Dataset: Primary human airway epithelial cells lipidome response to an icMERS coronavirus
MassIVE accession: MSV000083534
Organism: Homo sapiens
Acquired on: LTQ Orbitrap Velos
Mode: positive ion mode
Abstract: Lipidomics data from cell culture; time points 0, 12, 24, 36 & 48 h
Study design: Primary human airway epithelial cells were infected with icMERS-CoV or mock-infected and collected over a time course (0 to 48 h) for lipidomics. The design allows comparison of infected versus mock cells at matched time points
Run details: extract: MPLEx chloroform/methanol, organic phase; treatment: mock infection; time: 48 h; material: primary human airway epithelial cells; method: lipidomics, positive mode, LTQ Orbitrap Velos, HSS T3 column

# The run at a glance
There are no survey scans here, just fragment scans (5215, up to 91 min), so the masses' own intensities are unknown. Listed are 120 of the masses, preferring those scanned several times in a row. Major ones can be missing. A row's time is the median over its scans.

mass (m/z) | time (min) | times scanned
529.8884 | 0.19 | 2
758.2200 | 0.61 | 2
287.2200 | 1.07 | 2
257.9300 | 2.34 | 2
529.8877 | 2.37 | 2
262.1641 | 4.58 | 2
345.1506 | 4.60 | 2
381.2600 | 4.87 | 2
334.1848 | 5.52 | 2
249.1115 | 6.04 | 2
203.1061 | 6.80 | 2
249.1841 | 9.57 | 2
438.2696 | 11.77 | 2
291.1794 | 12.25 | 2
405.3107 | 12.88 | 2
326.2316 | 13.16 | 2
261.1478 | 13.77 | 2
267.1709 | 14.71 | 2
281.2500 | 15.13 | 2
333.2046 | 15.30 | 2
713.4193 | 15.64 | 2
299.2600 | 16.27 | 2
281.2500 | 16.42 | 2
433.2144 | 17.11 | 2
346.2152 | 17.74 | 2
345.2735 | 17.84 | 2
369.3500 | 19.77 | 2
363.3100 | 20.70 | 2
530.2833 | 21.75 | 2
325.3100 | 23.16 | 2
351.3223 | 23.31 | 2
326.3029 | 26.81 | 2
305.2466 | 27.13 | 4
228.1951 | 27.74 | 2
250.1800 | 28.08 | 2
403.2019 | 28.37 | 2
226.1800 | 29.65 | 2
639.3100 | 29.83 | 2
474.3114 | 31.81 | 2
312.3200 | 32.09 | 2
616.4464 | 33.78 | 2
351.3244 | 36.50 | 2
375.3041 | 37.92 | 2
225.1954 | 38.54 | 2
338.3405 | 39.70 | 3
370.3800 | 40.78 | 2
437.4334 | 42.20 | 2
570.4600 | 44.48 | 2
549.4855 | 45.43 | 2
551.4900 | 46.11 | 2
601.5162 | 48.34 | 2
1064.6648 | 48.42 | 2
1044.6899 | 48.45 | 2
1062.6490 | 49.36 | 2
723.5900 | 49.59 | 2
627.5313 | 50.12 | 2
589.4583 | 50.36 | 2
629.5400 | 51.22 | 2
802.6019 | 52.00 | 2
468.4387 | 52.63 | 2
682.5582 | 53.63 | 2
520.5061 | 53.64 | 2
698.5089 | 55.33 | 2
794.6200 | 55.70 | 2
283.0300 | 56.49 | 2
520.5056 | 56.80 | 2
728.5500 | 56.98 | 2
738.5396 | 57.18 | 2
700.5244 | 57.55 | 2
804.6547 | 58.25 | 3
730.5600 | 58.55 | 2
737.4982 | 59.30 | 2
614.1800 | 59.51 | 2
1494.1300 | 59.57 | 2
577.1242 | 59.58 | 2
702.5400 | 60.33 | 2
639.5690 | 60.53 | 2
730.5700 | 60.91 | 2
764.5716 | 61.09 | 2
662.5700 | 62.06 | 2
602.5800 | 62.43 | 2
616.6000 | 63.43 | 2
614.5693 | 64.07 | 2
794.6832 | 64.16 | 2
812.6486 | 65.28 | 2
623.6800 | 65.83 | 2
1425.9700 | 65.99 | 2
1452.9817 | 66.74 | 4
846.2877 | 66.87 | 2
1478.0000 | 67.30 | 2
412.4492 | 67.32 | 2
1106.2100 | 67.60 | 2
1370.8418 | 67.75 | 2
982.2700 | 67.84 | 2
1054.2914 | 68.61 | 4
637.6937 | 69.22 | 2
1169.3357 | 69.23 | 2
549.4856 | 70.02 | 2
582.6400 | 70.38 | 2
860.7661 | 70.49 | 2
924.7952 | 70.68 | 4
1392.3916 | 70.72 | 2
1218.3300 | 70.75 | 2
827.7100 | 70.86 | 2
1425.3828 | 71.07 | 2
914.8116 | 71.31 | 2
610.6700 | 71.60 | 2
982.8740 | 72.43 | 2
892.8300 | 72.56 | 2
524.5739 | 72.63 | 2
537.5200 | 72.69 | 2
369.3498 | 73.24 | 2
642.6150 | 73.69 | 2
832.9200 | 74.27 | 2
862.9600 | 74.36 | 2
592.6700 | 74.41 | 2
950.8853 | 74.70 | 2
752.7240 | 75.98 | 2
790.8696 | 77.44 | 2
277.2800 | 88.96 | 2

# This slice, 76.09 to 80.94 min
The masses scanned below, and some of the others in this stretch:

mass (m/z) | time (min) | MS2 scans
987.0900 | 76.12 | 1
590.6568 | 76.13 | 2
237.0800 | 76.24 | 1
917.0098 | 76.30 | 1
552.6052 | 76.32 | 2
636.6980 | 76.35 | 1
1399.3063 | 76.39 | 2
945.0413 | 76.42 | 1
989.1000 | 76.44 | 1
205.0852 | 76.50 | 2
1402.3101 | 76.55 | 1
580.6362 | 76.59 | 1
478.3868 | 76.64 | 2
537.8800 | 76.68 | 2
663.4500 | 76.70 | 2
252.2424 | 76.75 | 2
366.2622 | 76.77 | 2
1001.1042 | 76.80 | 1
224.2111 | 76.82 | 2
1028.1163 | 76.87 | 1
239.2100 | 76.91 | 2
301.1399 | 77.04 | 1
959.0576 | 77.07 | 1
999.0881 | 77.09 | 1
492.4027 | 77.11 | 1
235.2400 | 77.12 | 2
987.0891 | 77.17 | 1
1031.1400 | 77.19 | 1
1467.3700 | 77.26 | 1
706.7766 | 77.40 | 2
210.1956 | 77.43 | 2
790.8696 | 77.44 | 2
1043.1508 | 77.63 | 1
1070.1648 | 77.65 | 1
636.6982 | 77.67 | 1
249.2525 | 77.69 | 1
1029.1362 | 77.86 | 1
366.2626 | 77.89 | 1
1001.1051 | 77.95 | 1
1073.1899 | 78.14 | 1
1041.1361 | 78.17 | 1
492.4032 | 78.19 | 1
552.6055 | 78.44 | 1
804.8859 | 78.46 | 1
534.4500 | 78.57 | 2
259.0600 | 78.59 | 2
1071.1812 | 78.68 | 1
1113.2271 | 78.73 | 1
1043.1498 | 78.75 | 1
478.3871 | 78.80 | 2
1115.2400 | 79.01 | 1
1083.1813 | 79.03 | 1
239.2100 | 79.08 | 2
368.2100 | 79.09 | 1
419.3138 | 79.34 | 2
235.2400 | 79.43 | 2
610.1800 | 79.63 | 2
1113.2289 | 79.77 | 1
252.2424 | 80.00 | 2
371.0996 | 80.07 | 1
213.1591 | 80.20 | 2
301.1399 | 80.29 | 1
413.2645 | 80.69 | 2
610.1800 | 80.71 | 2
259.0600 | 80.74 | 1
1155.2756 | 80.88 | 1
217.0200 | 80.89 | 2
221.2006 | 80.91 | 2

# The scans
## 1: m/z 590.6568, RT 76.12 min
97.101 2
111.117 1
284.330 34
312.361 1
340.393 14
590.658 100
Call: Composition C41H84N+; not identified further.
Candidates for C41H84N [M]+, with the chance of each:
20% [(Z)-docos-13-enyl]-heptadecyl-dimethylazanium, CCCCCCCCC=CCCCCCCCCCCCC[N+](C)(C)CCCCCCCCCCCCCCCCC
80% something else
Fragment ions:
590.658: precursor
340.393: C23H50N+
284.330: C19H42N+
111.117: C8H15+
97.101: C7H13+

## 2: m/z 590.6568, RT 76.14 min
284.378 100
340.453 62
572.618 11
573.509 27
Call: Composition C41H84N+; not identified further. A better scan would help confirm this.

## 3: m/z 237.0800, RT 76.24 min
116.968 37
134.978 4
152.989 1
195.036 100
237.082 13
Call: Likely inorganic or metal-containing ion.

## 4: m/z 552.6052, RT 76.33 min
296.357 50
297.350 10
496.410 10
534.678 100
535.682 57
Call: Ion formula probably C37H78NO+.

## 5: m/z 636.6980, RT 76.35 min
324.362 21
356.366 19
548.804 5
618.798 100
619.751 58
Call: Ion formula probably C43H90NO+.

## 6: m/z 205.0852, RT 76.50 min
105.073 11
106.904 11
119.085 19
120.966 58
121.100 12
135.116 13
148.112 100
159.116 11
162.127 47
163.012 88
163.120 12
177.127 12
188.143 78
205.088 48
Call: Mass differences fit C3H2O3 to 119.085. By mass alone: 119.085 C9H11+.

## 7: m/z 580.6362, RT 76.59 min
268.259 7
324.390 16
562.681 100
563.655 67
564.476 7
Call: Likely inorganic or metal-containing ion. A better scan would help confirm this.

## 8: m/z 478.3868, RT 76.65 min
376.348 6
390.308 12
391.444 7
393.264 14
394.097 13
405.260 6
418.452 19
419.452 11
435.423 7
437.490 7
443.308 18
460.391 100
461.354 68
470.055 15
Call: Ion formula probably C29H52NO4+.

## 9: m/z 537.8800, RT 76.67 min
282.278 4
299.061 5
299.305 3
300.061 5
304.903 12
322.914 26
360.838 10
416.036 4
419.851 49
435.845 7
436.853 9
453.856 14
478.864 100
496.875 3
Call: Likely inorganic or metal-containing ion.

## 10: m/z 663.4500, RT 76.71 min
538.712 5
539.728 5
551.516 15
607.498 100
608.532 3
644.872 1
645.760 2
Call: Composition C42H64O4P+; not identified further. A better scan would help confirm this. Some main peaks are unassigned, so the spectrum may be mixed.

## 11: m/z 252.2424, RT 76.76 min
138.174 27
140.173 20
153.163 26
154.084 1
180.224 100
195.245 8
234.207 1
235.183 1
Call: Composition C15H30N3+; not identified further. A better scan would help confirm this. Some main peaks are unassigned, so the spectrum may be mixed.

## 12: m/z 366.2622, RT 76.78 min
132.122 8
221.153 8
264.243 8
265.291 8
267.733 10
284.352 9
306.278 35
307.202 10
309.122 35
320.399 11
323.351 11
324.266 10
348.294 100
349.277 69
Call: Ion formula probably C21H36NO4+. Some main peaks are unassigned, so the spectrum may be mixed.

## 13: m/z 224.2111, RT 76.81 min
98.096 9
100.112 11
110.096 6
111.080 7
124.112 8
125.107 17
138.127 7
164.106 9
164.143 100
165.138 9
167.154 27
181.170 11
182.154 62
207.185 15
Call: Ion C13H26N3+, likely [M+H]+ of C13H25N3; structure open.
Candidates for C13H25N3 [M+H]+, with the chance of each:
11% CC(C)C1N2CC3(C)CN1CC(C)(C2)C3N
89% something else
Fragment ions:
207.185: C13H23N2+ (NH3 lost)
181.170: C11H21N2+ (C2H5N lost)
167.154: C10H19N2+ (C3H7N lost)
165.138: C10H17N2+ (C3H9N lost)
164.143: C11H18N+ (C2H8N2 lost)
138.127: C9H16N+ (C4H10N2 lost)
125.107: C7H13N2+ (C6H13N lost)
124.112: C8H14N+
110.096: C7H12N+
100.112: C6H14N+
98.096: C6H12N+

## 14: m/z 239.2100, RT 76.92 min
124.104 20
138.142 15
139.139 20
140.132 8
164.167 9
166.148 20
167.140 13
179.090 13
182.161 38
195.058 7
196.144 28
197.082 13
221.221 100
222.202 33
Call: Composition C14H27N2O+; not identified further. A better scan would help confirm this. Some main peaks are unassigned, so the spectrum may be mixed.

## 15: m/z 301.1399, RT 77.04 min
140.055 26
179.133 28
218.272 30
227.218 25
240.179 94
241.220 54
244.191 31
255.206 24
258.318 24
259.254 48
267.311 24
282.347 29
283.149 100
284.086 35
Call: Ion formula probably C16H22NaO4+. Some main peaks are unassigned, so the spectrum may be mixed.

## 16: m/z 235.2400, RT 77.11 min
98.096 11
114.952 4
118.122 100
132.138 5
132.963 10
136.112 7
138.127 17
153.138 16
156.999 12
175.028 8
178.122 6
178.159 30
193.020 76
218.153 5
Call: Possibly a dimer of the ion at 118.122.

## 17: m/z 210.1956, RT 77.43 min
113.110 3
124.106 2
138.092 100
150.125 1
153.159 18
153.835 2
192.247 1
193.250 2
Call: Composition C12H24N3+; not identified further. A better scan would help confirm this. Some main peaks are unassigned, so the spectrum may be mixed.

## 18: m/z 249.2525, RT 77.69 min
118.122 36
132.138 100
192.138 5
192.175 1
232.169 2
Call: By mass alone: 132.138 C7H18NO+, 118.122 C6H16NO+.

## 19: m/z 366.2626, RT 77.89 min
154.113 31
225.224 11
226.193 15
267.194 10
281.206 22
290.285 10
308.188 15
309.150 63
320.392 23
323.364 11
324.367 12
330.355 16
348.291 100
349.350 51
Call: Ion formula probably C21H36NO4+. Some main peaks are unassigned, so the spectrum may be mixed.

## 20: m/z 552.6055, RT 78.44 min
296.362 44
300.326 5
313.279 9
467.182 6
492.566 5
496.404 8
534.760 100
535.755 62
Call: Likely inorganic or metal-containing ion. A better scan would help confirm this.

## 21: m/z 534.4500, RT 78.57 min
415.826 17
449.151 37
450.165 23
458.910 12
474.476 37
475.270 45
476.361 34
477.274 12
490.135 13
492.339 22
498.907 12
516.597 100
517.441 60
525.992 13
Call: Ion formula probably C33H60NO4+. A better scan would help confirm this.

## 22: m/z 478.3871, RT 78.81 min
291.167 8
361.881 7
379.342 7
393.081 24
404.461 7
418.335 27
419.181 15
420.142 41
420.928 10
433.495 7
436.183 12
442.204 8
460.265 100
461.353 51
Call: Ion formula probably C29H52NO4+.

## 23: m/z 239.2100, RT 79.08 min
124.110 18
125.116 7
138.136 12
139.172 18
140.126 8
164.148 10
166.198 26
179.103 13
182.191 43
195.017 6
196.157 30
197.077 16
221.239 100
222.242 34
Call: Composition C14H27N2O+; not identified further. A better scan would help confirm this. Some main peaks are unassigned, so the spectrum may be mixed.

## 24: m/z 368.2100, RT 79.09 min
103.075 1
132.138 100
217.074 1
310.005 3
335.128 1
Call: By mass alone: 132.138 C7H18NO+.

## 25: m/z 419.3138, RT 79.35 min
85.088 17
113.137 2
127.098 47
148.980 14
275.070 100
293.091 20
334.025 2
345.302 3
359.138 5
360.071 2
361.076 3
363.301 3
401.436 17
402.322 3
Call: Ion formula probably C26H43O4+. A better scan would help confirm this. Some main peaks are unassigned, so the spectrum may be mixed.

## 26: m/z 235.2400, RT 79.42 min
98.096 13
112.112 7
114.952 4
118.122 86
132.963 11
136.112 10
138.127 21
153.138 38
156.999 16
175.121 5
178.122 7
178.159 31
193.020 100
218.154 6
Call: Possibly a dimer of the ion at 118.122.

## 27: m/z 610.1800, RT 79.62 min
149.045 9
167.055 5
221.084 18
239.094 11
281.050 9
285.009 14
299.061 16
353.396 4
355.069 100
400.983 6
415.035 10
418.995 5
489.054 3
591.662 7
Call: Likely siloxane background ion.

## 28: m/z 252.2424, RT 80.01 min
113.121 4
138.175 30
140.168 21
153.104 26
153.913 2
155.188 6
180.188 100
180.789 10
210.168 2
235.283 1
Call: Ion C15H30N3+, likely [M+H]+ of C15H29N3; structure open. A better scan would help confirm this.

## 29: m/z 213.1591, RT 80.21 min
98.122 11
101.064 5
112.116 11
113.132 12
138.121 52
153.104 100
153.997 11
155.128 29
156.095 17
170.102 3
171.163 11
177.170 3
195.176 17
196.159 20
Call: Composition C11H21N2O2+; not identified further. A better scan would help confirm this. Some main peaks are unassigned, so the spectrum may be mixed.

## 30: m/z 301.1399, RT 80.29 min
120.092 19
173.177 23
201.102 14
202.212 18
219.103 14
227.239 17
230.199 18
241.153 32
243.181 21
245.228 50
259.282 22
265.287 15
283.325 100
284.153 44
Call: No annotation.

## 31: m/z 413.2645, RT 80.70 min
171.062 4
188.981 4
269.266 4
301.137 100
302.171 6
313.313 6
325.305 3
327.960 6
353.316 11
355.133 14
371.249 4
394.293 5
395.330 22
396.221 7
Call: Ion formula probably C24H38NaO4+.

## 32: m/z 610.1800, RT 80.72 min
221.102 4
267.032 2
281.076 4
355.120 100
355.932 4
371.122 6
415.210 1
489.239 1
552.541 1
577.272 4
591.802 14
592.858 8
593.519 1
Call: Likely siloxane background ion. A better scan would help confirm this.

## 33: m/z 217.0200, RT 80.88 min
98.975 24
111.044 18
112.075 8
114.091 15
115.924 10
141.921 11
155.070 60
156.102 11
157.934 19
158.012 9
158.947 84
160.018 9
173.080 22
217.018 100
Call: Not annotated.

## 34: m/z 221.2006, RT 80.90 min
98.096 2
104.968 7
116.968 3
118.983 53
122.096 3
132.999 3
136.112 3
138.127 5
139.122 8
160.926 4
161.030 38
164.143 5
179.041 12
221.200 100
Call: By mass alone: 164.143 C11H18N+, 139.122 C8H15N2+, 138.127 C9H16N+, 136.112 C9H14N+, 122.096 C8H12N+.

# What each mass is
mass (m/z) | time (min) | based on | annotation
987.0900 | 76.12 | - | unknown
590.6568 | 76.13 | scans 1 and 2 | C41H84N+
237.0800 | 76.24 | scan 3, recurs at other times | probably an inorganic or metal-containing ion (perhaps background, or a peak's tail)
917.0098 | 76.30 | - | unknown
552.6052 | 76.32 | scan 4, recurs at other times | tentatively C37H78NO+ (perhaps background, or a peak's tail)
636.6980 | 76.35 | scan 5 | tentatively C43H90NO+
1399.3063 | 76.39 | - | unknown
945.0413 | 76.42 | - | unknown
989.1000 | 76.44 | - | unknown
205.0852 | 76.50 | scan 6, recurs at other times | unknown (perhaps background, or a peak's tail)
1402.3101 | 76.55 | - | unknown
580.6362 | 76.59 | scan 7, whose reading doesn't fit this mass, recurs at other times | unknown (perhaps background, or a peak's tail)
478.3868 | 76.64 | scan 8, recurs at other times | tentatively C29H52NO4+ (perhaps background, or a peak's tail)
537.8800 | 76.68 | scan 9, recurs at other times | probably an inorganic or metal-containing ion (perhaps background, or a peak's tail)
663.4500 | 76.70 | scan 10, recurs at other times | probably C42H64O4P+ (the spectrum may be mixed) (perhaps background, or a peak's tail)
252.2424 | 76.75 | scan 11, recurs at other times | probably C15H30N3+ (the spectrum may be mixed) (perhaps background, or a peak's tail)
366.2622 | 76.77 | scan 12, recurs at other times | tentatively C21H36NO4+ (the spectrum may be mixed) (perhaps background, or a peak's tail)
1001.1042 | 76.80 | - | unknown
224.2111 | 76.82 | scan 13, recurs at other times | probably C13H25N3 [M+H]+ (perhaps background, or a peak's tail)
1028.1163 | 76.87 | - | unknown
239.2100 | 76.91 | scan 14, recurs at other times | probably C14H27N2O+ (the spectrum may be mixed) (perhaps background, or a peak's tail)
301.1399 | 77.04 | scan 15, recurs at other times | tentatively C16H22NaO4+ (the spectrum may be mixed) (perhaps background, or a peak's tail)
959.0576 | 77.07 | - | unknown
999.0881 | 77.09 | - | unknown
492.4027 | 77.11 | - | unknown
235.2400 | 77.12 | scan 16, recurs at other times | unknown (perhaps background, or a peak's tail)
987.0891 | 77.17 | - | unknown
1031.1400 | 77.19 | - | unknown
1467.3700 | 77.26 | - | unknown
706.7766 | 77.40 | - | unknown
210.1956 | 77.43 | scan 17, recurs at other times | probably C12H24N3+ (the spectrum may be mixed) (perhaps background, or a peak's tail)
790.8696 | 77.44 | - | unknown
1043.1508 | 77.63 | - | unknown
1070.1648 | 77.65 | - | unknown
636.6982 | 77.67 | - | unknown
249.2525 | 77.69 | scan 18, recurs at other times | unknown (perhaps background, or a peak's tail)
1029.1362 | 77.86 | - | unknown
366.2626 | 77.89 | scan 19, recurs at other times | tentatively C21H36NO4+ (the spectrum may be mixed) (perhaps background, or a peak's tail)
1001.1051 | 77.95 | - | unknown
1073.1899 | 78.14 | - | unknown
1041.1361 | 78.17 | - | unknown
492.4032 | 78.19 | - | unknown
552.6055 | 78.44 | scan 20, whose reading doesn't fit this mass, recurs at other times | unknown (perhaps background, or a peak's tail)
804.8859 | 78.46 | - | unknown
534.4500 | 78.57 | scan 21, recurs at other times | tentatively C33H60NO4+ (perhaps background, or a peak's tail)
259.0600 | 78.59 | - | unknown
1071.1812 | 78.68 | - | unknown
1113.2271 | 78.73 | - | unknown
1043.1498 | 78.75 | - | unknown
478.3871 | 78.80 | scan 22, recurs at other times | tentatively C29H52NO4+ (perhaps background, or a peak's tail)
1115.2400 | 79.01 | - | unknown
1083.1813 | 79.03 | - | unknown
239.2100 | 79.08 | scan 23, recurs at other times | probably C14H27N2O+ (the spectrum may be mixed) (perhaps background, or a peak's tail)
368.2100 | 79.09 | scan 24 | unknown
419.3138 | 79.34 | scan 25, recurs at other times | tentatively C26H43O4+ (the spectrum may be mixed) (perhaps background, or a peak's tail)
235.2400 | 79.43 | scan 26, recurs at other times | unknown (perhaps background, or a peak's tail)
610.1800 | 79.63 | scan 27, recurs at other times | probably a siloxane background ion (perhaps background, or a peak's tail)
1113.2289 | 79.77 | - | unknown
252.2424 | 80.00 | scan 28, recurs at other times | probably C15H29N3 [M+H]+ (perhaps background, or a peak's tail)
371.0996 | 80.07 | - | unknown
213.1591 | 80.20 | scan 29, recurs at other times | probably C11H21N2O2+ (the spectrum may be mixed) (perhaps background, or a peak's tail)
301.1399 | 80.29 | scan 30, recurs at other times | unknown (perhaps background, or a peak's tail)
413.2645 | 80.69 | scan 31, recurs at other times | tentatively C24H38NaO4+ (perhaps background, or a peak's tail)
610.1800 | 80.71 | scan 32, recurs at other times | probably a siloxane background ion (perhaps background, or a peak's tail)
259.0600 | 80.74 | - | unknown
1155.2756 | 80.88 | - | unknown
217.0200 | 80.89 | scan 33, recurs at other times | unknown (perhaps background, or a peak's tail)
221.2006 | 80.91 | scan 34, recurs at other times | unknown (perhaps background, or a peak's tail)